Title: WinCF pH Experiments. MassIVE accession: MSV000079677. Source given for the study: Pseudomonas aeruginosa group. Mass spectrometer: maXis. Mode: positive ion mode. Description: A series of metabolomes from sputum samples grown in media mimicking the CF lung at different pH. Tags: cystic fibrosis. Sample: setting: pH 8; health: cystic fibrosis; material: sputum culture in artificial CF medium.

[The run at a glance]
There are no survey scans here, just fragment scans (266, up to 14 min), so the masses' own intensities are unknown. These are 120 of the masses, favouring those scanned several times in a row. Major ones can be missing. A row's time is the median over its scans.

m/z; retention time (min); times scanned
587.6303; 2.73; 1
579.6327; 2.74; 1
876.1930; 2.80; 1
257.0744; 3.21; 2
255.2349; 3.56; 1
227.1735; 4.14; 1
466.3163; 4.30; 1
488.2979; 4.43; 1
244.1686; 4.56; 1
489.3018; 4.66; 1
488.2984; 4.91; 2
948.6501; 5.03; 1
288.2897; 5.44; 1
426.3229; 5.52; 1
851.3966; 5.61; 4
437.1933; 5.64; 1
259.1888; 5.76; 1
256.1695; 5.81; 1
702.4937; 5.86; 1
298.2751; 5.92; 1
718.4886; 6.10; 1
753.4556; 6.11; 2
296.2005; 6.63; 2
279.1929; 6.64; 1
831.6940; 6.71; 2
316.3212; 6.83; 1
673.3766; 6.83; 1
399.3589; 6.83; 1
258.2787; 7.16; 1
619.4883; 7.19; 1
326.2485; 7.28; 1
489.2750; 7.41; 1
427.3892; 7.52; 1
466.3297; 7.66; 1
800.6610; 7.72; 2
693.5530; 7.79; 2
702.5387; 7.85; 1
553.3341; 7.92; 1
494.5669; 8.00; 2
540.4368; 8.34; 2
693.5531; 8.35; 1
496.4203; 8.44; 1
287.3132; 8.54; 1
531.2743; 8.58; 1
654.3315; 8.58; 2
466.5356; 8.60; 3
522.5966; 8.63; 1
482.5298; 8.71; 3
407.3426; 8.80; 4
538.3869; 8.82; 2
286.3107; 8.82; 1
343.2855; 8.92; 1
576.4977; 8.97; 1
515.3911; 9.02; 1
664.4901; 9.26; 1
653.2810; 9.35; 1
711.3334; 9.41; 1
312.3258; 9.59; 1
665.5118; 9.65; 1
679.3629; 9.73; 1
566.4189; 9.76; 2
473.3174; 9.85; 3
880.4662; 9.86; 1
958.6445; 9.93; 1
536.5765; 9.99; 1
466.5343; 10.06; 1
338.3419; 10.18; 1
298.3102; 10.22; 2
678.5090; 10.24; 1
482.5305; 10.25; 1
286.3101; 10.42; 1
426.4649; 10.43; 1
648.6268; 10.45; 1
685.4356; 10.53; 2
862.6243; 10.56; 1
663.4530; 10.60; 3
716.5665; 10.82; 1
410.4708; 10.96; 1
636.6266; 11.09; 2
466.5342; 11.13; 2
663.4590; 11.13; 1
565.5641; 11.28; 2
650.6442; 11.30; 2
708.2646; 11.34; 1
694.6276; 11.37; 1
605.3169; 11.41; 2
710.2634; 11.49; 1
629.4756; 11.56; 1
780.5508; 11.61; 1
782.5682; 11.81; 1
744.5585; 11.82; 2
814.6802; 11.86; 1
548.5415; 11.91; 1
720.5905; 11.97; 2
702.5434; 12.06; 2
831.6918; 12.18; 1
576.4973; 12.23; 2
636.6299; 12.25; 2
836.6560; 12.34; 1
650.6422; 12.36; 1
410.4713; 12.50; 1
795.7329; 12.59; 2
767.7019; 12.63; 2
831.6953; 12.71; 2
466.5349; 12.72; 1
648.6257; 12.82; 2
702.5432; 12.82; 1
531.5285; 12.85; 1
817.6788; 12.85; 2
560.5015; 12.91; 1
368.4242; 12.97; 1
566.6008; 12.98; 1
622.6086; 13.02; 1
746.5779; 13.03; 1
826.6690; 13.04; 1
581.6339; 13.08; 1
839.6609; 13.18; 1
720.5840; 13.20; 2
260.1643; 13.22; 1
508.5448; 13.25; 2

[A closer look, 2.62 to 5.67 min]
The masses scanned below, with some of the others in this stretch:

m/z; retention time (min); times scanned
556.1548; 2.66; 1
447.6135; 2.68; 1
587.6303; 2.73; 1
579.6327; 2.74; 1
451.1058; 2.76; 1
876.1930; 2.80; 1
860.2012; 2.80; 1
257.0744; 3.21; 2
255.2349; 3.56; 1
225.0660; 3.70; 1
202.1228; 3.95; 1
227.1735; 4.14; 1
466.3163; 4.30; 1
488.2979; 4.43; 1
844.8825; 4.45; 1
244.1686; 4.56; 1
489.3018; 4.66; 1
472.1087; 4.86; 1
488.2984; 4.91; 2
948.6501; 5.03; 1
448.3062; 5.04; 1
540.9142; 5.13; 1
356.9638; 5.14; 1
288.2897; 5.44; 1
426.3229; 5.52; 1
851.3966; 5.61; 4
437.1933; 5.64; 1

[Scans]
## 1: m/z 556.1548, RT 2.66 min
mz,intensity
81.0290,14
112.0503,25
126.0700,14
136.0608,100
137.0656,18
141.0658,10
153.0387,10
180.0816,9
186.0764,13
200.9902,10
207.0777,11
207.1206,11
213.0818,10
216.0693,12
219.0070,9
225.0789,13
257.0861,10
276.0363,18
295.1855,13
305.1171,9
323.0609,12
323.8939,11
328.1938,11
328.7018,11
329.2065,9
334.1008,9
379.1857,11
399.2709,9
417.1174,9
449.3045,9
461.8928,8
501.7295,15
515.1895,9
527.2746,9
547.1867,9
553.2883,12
Ion formula probably C20H27N7O10P+. (p = 0.58).
Assigned peaks: 329.2065 C17H25N6O+; 207.0777 C8H16O4P+; 200.9902 C2H6N2O7P+; 180.0816 C13H10N+; 153.0387 C4H9O6+; 141.0658 C6H9N2O2+; 112.0503 C4H6N3O+
Ranked candidates for C20H26N7O10P [M+H]+: Cc1cn(C2CC(OP(=O)(O)OCC3OC(n4cnc5c(N)ncnc54)CC3O)C(CO)O2)c(=O)[nH]c1=O (38%); Cc1cn(C2CC(O)C(COP(=O)(O)OC3CC(n4cnc5c(N)ncnc54)OC3CO)O2)c(=O)[nH]c1=O (4%); something else (58%)

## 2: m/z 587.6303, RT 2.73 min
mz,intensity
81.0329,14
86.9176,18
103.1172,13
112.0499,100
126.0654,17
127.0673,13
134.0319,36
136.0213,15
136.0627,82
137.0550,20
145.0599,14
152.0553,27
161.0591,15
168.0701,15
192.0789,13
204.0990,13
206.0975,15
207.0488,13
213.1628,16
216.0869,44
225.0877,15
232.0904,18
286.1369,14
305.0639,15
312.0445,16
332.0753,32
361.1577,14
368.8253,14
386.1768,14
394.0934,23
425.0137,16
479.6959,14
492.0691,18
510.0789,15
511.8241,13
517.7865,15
Low-mass fragments fit 145.0599 C5H9N2O3+, 126.0654 C5H8N3O+, 112.0499 C4H6N3O+.

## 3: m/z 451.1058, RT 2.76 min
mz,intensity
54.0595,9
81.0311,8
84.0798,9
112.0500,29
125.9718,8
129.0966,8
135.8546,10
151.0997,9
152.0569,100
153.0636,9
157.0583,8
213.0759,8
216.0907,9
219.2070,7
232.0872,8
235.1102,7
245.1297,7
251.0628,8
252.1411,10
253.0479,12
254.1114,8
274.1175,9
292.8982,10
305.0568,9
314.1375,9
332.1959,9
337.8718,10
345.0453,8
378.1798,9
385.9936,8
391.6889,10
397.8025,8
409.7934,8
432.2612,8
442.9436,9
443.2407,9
Low-mass fragments fit 112.0500 C4H6N3O+, 84.0798 C5H10N+.

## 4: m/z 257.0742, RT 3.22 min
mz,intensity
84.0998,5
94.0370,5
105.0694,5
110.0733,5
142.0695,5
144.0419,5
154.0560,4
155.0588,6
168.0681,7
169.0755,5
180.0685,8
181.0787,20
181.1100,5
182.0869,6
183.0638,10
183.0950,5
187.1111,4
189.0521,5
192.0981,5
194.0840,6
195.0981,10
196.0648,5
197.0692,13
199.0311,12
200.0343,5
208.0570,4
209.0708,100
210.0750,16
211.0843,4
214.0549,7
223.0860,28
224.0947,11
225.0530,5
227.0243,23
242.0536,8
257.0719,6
Ion formula probably C14H13N2OS+. (p = 0.69).
Assigned peaks: 257.0719 C14H13N2OS+ precursor; 224.0947 C14H12N2O+•; 223.0860 C14H11N2O+ (H2S lost); 209.0708 C13H9N2O+ (CH4S lost); 199.0311 C11H7N2S+ (C3H6O lost); 169.0755 C11H9N2+ (C3H4OS lost); 105.0694 C8H9+
Ranked candidates for C14H12N2OS [M+H]+: pittsburgh compound b unlabelled, CNc1ccc(-c2nc3ccc(O)cc3s2)cc1 (46%); something else (54%)

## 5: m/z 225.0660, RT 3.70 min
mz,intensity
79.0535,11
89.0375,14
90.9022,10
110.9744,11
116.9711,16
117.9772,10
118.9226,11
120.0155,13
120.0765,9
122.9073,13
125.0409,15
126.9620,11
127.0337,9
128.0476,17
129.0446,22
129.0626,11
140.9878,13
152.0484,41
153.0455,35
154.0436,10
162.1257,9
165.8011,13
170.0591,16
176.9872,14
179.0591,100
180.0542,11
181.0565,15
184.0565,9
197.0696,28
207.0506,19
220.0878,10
[M+H]+ of C13H8N2O2; best candidate, uncertain: phenazine-1-carboxylic acid, O=C(O)c1cccc2nc3ccccc3nc12. (p = 0.57).
Assigned peaks: 197.0696 C12H9N2O+ (CO lost); 179.0591 C12H7N2+ (CH2O2 lost); 170.0591 C11H8NO+ (C2HNO lost); 152.0484 C11H6N+ (C2H3NO2 lost); 129.0446 C8H5N2+ (C5H4O2 lost); 89.0375 C7H5+
Ranked candidates for C13H8N2O2 [M+H]+: phenazine-1-carboxylic acid, O=C(O)c1cccc2nc3ccccc3nc12 (57%); something else (43%)

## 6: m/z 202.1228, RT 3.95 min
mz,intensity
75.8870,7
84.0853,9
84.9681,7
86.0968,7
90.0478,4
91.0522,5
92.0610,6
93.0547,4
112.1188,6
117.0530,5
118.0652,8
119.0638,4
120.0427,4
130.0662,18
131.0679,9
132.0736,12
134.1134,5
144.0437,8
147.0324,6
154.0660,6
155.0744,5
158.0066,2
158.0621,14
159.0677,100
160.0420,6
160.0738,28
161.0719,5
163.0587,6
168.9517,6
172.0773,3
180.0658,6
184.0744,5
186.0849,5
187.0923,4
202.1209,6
C13H16NO+; most likely C13H15NO as [M+H]+. No structure assigned. (p = 0.98). Class: Quinolines and derivatives.
Assigned peaks: 202.1209 C13H16NO+ precursor; 159.0677 C10H9NO+•; 144.0437 C9H6NO+ (C4H10 lost); 118.0652 C8H8N+ (C5H8O lost); 86.0968 C5H12N+
Ranked candidates for C13H15NO [M+H]+: 2-butyl-1H-quinolin-4-one, CCCCc1cc(=O)c2ccccc2[nH]1 (38%); something else (62%)

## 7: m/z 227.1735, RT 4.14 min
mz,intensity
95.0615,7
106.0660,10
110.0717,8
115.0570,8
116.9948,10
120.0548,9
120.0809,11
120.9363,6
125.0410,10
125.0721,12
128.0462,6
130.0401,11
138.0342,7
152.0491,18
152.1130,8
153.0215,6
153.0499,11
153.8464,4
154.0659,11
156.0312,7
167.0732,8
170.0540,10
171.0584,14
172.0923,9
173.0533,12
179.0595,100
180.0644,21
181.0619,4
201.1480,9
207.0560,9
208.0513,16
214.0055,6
No annotation.

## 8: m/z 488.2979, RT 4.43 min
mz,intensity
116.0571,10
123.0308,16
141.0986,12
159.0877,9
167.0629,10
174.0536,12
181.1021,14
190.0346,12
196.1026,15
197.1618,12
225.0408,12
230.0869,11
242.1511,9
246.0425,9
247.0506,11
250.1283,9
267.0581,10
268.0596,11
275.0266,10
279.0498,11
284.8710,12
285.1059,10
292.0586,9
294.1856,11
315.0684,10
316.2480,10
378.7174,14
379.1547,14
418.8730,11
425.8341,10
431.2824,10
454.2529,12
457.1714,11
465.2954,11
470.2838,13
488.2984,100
Ion formula probably C26H43NNaO6+. A better scan would help confirm this.

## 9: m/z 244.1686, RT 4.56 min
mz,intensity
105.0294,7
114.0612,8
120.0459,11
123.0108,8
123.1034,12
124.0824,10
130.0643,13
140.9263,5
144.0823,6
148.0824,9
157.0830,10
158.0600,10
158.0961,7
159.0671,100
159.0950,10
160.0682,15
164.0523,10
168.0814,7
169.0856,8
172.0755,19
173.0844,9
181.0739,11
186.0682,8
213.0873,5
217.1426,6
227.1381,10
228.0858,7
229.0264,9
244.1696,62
C16H22NO+; most likely C16H21NO as [M+H]+. No structure assigned. (p = 0.85).
Assigned peaks: 244.1696 C16H22NO+ precursor; 172.0755 C11H10NO+ (C5H12 lost); 159.0671 C10H9NO+•; 158.0961 C11H12N+ (C5H10O lost); 158.0600 C10H8NO+ (C6H14 lost); 130.0643 C9H8N+
Ranked candidates for C16H21NO [M+H]+: 2-(5-methylhexyl)-1H-quinolin-4-one, CC(C)CCCCc1cc(=O)c2ccccc2[nH]1 (10%); HHQ, CCCCCCCc1cc(=O)c2ccccc2[nH]1 (5%); something else (85%)

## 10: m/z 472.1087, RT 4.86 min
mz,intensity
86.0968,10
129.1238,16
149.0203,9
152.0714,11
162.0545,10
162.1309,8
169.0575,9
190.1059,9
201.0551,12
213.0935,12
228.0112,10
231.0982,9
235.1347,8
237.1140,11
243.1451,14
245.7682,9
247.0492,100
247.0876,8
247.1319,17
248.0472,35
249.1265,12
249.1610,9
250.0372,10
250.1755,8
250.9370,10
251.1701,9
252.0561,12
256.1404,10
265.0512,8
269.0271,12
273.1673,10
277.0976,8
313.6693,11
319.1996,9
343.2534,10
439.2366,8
Neutral losses: C8H13NO5 to 269.0271. Low-mass fragments fit 152.0714 C8H10NO2+, 86.0968 C5H12N+.

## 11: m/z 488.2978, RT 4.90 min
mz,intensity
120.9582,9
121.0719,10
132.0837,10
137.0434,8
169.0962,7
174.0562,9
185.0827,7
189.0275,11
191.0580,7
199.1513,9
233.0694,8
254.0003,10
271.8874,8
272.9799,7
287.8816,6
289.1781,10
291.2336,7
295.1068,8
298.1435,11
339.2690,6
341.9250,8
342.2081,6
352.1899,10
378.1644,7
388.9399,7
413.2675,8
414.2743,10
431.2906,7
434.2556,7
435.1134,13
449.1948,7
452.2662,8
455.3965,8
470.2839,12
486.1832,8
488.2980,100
Ion formula probably C26H43NNaO6+. A better scan would help confirm this.

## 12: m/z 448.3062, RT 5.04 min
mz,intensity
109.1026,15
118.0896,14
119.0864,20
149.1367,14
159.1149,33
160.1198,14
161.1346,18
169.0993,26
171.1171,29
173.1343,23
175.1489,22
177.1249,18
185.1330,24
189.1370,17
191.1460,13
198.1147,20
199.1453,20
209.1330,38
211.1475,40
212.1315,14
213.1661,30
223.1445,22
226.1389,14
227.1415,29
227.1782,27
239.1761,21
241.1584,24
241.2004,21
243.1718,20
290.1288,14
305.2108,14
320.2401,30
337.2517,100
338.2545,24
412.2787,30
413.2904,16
Tentatively glycocholic acid, CC(CCC(=O)NCC(=O)O)C1CCC2C3C(O)CC4CC(O)CCC4(C)C3CC(O)C12C or a related isomer (C26H43NO6, [M+H-H2O]+).

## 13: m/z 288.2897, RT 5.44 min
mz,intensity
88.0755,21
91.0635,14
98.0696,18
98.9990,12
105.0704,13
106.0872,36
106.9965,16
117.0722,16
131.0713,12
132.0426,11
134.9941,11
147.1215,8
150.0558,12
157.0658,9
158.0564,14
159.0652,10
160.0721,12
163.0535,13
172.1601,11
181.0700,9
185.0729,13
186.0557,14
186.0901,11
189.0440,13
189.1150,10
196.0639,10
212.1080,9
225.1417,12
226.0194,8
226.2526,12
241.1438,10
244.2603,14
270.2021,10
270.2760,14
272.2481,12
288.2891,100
Ion formula C17H38NO2+; adduct and structure open. Some main peaks are unassigned, so the spectrum may be mixed.

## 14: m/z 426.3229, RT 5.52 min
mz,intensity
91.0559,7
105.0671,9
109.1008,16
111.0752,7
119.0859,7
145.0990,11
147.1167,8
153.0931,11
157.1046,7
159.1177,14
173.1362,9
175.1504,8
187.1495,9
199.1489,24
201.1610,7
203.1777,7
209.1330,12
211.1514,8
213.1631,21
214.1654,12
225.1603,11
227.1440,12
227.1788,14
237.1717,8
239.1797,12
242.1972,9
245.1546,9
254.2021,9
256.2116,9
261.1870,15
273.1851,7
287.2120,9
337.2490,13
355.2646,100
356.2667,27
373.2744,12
Likely cholic acid, CC(CCC(=O)O)C1CCC2C3C(O)CC4CC(O)CCC4(C)C3CC(O)C12C or a close isomer (C24H40O5, [M+NH4]+). (p = 0.90). Class: Steroids and steroid derivatives.
Assigned peaks: 373.2744 C24H37O3+ (2 H2O + NH3 lost); 355.2646 C24H35O2+; 227.1788 C17H23+; 227.1440 C16H19O+; 213.1631 C16H21+; 209.1330 C16H17+; 199.1489 C15H19+; 159.1177 C12H15+; 147.1167 C11H15+; 119.0859 C9H11+; 109.1008 C8H13+
Ranked candidates for C24H40O5 [M+NH4]+: cholic acid, CC(CCC(=O)O)C1CCC2C3C(O)CC4CC(O)CCC4(C)C3CC(O)C12C (34%); Muricholic acid, CC(CCC(=O)O)C1CCC2C3C(O)C(O)C4CC(O)CCC4(C)C3CCC12C (9%); CC(C(=O)O)C(C)C1CCC2C3C(O)CC4CC(O)CCC4(C)C3CC(O)C12C (7%); avicholic acid, CC(CCC(=O)O)C1C(O)CC2C3C(O)CC4CC(O)CCC4(C)C3CCC21C (6%); 1,3,12-Trihydroxycholan-24-oic acid, CC(CCC(=O)O)C1CCC2C3CCC4CC(O)CC(O)C4(C)C3CC(O)C12C (4%); something else (40%)

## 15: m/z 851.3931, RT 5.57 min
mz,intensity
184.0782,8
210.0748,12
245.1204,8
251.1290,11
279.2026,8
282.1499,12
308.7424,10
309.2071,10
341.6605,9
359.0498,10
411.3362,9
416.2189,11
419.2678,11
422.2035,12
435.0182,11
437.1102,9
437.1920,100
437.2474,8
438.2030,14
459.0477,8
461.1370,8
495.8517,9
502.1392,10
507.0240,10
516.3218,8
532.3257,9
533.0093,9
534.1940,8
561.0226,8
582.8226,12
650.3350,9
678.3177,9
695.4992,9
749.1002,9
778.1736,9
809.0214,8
Ion formula probably C48H60NaO12+. A better scan would help confirm this. (p = 0.71).
Assigned peaks: 502.1392 C30H23NaO6+•; 437.1102 C20H21O11+; 309.2071 C18H29O4+; 251.1290 C14H19O4+

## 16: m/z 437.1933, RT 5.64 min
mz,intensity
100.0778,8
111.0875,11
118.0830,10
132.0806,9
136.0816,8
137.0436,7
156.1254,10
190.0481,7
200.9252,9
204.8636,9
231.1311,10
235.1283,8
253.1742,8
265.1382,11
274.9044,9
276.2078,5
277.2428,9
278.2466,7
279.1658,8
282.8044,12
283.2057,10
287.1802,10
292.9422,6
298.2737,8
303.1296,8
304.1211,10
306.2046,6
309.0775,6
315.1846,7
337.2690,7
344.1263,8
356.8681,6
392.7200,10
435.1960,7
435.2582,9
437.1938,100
Ion formula probably C24H30NaO6+. A better scan would help confirm this.

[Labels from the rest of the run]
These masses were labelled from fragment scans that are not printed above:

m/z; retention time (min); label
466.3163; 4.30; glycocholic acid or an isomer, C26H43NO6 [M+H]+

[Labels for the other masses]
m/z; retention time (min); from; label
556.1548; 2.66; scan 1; tentatively C20H27N7O10P+
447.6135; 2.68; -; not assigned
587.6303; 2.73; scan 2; not assigned
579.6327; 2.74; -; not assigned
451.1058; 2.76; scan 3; not assigned
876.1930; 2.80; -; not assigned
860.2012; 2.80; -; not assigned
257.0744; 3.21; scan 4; tentatively C14H13N2OS+
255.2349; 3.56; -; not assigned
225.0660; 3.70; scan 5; tentatively phenazine-1-carboxylic acid, C13H8N2O2 [M+H]+
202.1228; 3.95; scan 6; probably C13H15NO [M+H]+
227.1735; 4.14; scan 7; not assigned
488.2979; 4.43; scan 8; tentatively C26H43NNaO6+
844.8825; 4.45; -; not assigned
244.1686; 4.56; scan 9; probably C16H21NO [M+H]+
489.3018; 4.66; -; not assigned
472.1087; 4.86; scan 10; not assigned
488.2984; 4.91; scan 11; tentatively C26H43NNaO6+
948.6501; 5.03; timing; probably [2M+NH4]+ of the molecule that gives 448.3062 (tentatively glycocholic acid or an isomer)
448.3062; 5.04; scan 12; tentatively glycocholic acid or an isomer, C26H43NO6 [M+H-H2O]+
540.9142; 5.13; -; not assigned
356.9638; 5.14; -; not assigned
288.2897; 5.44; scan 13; probably C17H38NO2+ (the spectrum may be mixed)
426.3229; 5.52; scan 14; likely cholic acid or an isomer, C24H40O5 [M+NH4]+
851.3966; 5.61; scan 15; tentatively C48H60NaO12+
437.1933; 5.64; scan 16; tentatively C24H30NaO6+

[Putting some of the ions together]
- At 5.04 min, 2 masses probably come from one molecule, tentatively glycocholic acid or an isomer (C26H43NO6): 448.3062 [M+H-H2O]+ and 948.6501 [2M+NH4]+.